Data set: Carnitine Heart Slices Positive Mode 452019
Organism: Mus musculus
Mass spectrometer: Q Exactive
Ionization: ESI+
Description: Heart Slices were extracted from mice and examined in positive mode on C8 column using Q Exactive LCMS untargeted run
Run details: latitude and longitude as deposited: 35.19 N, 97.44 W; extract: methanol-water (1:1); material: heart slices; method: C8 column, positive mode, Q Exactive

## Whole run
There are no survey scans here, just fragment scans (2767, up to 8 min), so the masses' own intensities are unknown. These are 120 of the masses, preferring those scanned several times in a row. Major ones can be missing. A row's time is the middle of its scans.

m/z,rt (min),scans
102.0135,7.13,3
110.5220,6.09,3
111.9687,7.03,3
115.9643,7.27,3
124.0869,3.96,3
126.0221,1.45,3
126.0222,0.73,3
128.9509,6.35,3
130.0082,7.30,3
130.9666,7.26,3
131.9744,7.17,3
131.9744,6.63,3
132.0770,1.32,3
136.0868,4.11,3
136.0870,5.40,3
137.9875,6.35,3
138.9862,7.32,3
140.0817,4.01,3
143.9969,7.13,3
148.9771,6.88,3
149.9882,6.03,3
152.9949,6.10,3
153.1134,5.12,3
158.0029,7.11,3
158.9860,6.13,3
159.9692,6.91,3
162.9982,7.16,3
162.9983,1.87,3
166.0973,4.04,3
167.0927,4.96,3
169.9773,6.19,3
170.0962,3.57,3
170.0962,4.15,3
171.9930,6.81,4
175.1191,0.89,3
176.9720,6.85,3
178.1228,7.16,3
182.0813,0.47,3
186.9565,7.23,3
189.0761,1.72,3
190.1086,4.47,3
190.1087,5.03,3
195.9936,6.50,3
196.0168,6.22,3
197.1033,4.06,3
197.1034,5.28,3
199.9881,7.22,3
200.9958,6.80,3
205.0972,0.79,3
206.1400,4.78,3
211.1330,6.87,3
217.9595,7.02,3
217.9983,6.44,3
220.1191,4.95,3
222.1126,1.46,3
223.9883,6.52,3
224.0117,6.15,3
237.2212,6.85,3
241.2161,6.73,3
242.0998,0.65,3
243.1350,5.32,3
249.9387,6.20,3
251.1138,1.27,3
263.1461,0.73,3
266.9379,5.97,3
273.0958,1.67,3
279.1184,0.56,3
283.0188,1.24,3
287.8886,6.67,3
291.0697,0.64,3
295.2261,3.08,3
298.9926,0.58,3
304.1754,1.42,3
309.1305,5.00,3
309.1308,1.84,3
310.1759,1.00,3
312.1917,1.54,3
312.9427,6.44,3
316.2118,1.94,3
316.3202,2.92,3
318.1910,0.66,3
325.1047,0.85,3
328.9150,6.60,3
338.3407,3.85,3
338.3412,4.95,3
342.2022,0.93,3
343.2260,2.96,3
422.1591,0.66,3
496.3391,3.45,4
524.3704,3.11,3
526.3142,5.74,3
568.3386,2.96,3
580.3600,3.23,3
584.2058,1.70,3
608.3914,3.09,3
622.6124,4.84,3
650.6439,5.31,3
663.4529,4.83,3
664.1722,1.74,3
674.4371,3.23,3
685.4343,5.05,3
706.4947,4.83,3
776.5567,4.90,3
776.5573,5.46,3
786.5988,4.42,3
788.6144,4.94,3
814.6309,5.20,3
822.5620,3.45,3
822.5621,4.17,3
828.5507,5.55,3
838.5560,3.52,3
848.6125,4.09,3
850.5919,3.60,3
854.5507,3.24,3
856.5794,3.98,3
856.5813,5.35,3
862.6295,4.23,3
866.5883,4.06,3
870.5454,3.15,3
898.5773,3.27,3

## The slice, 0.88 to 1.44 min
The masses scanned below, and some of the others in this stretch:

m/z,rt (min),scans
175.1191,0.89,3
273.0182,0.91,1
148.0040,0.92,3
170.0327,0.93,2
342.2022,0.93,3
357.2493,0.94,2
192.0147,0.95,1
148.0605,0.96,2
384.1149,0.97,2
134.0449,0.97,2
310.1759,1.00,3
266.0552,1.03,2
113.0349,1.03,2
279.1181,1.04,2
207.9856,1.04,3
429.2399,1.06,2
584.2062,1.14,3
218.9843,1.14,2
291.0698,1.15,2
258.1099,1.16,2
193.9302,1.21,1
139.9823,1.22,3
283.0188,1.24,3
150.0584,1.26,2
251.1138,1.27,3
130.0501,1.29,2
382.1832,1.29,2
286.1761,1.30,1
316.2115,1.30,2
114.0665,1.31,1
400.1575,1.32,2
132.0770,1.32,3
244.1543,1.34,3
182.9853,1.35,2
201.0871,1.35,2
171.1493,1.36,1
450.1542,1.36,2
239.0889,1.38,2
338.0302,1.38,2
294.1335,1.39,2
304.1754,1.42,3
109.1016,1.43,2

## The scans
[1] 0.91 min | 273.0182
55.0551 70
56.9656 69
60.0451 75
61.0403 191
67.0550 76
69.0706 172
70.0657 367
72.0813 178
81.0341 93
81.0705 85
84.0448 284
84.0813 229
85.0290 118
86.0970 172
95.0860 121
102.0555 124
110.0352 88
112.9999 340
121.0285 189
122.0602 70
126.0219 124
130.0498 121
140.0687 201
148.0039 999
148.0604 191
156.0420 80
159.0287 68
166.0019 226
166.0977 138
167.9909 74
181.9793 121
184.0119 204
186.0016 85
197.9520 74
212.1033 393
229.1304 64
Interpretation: Ion formula C4H14N2NaO6S2+; adduct and structure open. Another ion of the same compound would help confirm this.

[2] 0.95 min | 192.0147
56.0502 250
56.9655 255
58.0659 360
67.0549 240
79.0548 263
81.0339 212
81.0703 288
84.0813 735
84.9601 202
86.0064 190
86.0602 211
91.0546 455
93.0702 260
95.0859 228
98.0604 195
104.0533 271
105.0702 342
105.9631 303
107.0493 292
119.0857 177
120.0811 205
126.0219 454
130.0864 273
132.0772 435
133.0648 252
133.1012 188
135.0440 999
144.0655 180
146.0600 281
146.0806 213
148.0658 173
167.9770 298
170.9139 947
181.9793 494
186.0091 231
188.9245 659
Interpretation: No annotation.

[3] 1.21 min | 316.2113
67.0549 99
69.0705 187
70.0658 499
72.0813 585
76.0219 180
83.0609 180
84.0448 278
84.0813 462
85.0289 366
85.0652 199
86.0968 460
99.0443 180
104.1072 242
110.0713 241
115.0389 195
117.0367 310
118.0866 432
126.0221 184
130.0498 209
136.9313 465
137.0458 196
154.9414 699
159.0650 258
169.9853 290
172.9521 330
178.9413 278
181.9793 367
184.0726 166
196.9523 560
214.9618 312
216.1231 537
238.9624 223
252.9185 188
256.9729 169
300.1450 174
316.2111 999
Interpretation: Ion C16H30NO5+, likely [M+H]+ of C16H29NO5; structure open. This scan alone may not settle the call.
Peaks: 316.2111 C16H30NO5+ precursor | 216.1231 C10H18NO4+ | 159.0650 C7H11O4+ | 137.0458 C4H9O5+ | 130.0498 C5H8NO3+ | 118.0866 C5H12NO2+ | 115.0389 C5H7O3+ | 104.1072 C5H14NO+ | 99.0443 C5H7O2+ | 86.0968 C5H12N+ | 85.0652 C5H9O+ | 85.0289 C4H5O2+ | 84.0813 C5H10N+ | 84.0448 C4H6NO+ | 72.0813 C4H10N+ | 70.0658 C4H8N+ | 69.0705 C5H9+ | 67.0549 C5H7+
Candidates for C16H29NO5 [M+H]+, with the chance of each: COC(=O)CCC(=O)OCCN1C(C)(C)CC(O)CC1(C)C: 0.28 | C=C(CC(=O)OC)OOCCN1C(C)(C)CC(O)CC1(C)C: 0.11 | none of these: 0.61

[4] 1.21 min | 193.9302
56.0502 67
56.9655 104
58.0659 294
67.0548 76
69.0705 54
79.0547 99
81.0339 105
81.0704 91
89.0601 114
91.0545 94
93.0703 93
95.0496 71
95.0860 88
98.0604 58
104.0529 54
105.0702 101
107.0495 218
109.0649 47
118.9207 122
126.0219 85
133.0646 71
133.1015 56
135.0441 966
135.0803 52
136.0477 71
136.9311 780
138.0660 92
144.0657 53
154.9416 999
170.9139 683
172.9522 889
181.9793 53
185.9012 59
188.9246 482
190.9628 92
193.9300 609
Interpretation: No confident match or formula.

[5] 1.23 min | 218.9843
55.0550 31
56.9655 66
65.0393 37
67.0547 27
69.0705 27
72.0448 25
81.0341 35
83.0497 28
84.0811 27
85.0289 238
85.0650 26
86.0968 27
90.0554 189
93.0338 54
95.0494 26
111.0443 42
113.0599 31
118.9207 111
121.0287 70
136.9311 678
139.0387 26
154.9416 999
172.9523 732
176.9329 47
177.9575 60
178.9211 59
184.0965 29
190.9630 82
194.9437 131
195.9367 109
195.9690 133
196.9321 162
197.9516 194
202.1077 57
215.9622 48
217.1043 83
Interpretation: Likely inorganic or metal-containing ion.

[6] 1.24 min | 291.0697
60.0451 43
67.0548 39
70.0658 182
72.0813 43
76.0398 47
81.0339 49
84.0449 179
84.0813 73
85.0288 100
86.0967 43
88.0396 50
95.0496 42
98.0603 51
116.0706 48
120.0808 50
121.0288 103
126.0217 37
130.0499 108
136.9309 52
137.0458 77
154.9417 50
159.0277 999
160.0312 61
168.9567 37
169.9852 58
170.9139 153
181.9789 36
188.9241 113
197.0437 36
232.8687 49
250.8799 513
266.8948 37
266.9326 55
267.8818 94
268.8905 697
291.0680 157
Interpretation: Likely Inosine, O=c1nc[nH]c2c1ncn2C1OC(CO)C(O)C1O (C10H12N4O5, [M+Na]+). Likely class: Purine nucleosides.
Peaks: 291.0680 C10H12N4NaO5+ precursor | 159.0277 C5H4N4NaO+ | 130.0499 C5H8NO3+ | 121.0288 C7H5O2+ | 120.0808 C8H10N+ | 116.0706 C5H10NO2+ | 98.0603 C5H8NO+ | 95.0496 C6H7O+ | 88.0396 C3H6NO2+ | 85.0288 C4H5O2+ | 84.0813 C5H10N+ | 84.0449 C4H6NO+ | 81.0339 C5H5O+ | 76.0398 C2H6NO2+ | 72.0813 C4H10N+ | 70.0658 C4H8N+ | 60.0451 C2H6NO+
Candidates for C10H12N4O5 [M+Na]+, with the chance of each: Inosine, O=c1nc[nH]c2c1ncn2C1OC(CO)C(O)C1O: 0.80 | none of these: 0.20

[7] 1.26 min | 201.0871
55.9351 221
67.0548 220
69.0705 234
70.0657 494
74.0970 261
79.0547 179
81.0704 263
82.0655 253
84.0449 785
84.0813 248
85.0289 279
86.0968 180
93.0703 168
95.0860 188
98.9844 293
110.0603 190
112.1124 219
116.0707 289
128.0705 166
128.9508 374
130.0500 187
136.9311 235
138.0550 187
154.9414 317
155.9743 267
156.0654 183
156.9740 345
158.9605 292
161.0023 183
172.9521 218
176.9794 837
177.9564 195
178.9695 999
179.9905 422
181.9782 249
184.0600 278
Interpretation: Tentative composition C8H13N2O4+. This spectrum alone may not be enough to confirm it. Much of the strong signal is not assigned to this ion.

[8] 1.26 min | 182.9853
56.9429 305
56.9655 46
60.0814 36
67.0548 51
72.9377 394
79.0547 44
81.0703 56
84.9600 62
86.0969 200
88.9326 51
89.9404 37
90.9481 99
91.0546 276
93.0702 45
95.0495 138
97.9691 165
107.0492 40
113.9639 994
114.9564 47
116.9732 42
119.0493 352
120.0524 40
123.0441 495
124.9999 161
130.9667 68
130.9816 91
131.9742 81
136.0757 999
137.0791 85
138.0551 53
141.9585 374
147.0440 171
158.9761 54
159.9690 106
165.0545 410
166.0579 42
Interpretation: Likely iron adduct ion: FeC5H7N2O2+.

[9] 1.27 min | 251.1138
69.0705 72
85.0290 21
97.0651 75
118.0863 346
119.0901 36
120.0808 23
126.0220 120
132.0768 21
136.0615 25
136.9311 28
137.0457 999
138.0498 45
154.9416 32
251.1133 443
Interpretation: Ion formula C11H15N4O3+; adduct and structure open. This scan alone may not settle the call.
Peaks: 251.1133 C11H15N4O3+ precursor | 137.0457 C5H5N4O+ | 118.0863 C5H12NO2+ | 97.0651 C6H9O+ | 69.0705 C5H9+

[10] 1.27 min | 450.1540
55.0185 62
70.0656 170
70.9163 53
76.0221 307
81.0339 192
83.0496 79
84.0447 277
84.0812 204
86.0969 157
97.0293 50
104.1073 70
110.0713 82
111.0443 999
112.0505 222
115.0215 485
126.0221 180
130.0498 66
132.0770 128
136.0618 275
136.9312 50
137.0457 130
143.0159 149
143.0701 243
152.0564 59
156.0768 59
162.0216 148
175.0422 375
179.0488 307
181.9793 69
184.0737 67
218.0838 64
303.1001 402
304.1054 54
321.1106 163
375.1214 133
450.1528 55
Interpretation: By mass alone: 156.0768 C6H10N3O2+, 130.0498 C5H8NO3+, 110.0713 C5H8N3+, 104.1073 C5H14NO+, 97.0293 C5H5O2+, 86.0969 C5H12N+, 84.0812 C5H10N+, 84.0447 C4H6NO+, 83.0496 C5H7O+, 81.0339 C5H5O+, 70.0656 C4H8N+, 55.0185 C3H3O+. Formula candidates: C17H28N3O9S+, score 0.09.

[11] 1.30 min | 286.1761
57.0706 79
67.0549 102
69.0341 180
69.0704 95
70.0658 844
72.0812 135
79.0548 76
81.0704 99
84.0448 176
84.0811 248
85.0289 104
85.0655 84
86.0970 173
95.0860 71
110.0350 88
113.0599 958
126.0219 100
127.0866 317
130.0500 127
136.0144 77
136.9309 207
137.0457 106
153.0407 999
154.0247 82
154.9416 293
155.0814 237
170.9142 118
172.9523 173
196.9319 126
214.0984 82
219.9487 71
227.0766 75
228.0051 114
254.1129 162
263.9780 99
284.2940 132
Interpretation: Ion C13H24N3O4+, likely [M+H]+ of C13H23N3O4; structure open.
Peaks: 155.0814 C7H11N2O2+ | 154.0247 C5H4N3O3+ | 130.0500 C5H8NO3+ | 127.0866 C6H11N2O+ | 113.0599 C6H9O2+ | 110.0350 C4H4N3O+ | 95.0860 C7H11+ | 86.0970 C5H12N+ | 85.0655 C5H9O+ | 85.0289 C4H5O2+ | 84.0811 C5H10N+ | 84.0448 C4H6NO+ | 81.0704 C6H9+ | 79.0548 C6H7+ | 72.0812 C4H10N+ | 70.0658 C4H8N+ | 69.0704 C5H9+ | 69.0341 C4H5O+ | 67.0549 C5H7+ | 57.0706 C4H9+

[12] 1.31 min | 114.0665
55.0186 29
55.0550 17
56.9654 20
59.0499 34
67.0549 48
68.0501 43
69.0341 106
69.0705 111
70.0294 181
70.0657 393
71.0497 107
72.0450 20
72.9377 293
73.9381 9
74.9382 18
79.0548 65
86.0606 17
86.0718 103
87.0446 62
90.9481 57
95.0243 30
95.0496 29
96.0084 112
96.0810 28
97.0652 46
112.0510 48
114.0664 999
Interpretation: Tentative composition C4H8N3O+.

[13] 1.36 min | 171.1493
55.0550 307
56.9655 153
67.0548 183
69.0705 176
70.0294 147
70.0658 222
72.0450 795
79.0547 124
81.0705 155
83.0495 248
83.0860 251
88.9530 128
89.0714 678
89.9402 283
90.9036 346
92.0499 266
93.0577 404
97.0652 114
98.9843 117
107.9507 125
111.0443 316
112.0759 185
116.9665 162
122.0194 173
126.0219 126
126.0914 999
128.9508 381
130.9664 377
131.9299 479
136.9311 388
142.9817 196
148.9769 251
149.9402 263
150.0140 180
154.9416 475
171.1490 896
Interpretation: Tentative composition C9H19N2O+.
Peaks: 171.1490 C9H19N2O+ precursor | 126.0914 C7H12NO+ loss of C2H7N | 112.0759 C6H10NO+ loss of C3H9N | 97.0652 C6H9O+ loss of C3H10N2 | 93.0577 C6H7N+• | 92.0499 C6H6N+ | 89.0714 C3H9N2O+ loss of C6H10 | 83.0860 C6H11+ loss of C3H8N2O | 83.0495 C5H7O+ loss of C4H12N2 | 81.0705 C6H9+ loss of C3H10N2O | 79.0547 C6H7+ | 72.0450 C3H6NO+ loss of C6H13N | 70.0658 C4H8N+ | 70.0294 C3H4NO+ | 69.0705 C5H9+ | 67.0548 C5H7+ | 55.0550 C4H7+

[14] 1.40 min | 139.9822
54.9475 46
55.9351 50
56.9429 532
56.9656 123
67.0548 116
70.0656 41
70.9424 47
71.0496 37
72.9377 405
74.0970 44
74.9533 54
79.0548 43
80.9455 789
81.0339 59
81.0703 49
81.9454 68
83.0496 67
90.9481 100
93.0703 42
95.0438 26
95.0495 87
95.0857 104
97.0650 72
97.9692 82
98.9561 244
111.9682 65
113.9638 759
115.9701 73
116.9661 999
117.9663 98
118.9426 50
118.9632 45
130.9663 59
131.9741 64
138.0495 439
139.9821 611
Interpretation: Likely inorganic or metal-containing ion.

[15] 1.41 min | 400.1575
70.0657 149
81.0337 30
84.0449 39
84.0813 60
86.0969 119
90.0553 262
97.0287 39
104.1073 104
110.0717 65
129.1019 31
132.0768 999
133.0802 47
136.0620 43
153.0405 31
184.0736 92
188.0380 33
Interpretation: By mass alone: 104.1073 C5H14NO+, 90.0553 C3H8NO2+, 86.0969 C5H12N+, 84.0813 C5H10N+, 70.0657 C4H8N+.

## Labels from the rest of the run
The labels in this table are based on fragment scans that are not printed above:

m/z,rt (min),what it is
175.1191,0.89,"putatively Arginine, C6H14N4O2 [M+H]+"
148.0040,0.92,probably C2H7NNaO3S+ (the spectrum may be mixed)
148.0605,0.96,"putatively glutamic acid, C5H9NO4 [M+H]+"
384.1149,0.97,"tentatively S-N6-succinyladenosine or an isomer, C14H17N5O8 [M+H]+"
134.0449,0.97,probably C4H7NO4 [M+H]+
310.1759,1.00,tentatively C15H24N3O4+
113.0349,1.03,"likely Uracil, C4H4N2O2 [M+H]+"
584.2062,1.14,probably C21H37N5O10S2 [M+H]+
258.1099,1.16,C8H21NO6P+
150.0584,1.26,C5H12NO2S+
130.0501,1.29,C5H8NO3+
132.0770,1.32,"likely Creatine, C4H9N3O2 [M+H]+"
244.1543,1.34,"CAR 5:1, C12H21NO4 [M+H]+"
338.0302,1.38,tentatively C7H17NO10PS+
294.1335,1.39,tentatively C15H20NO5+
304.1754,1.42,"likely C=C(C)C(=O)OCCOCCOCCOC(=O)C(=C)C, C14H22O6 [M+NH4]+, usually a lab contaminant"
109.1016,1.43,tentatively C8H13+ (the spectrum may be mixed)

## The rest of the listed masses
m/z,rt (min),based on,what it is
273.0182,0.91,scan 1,probably C4H14N2NaO6S2+
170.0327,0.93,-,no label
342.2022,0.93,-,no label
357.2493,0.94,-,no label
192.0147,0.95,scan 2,no label
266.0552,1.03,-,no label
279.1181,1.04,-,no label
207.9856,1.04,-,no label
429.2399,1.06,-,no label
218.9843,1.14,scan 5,probably an inorganic or metal-containing ion
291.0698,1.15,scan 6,"likely Inosine, C10H12N4O5 [M+Na]+"
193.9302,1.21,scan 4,no label
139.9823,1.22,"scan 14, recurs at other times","probably an inorganic or metal-containing ion (perhaps background, or a peak's tail)"
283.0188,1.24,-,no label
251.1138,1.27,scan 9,probably C11H15N4O3+
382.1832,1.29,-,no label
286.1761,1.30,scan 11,probably C13H23N3O4 [M+H]+
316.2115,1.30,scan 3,probably C16H29NO5 [M+H]+
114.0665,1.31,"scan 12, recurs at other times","tentatively C4H8N3O+ (perhaps background, or a peak's tail)"
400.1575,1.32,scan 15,no label
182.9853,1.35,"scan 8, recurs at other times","probably an iron adduct ion (perhaps background, or a peak's tail)"
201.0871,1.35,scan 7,tentatively C8H13N2O4+ (the spectrum may be mixed)
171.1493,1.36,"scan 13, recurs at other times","tentatively C9H19N2O+ (perhaps background, or a peak's tail)"
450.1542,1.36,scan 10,no label
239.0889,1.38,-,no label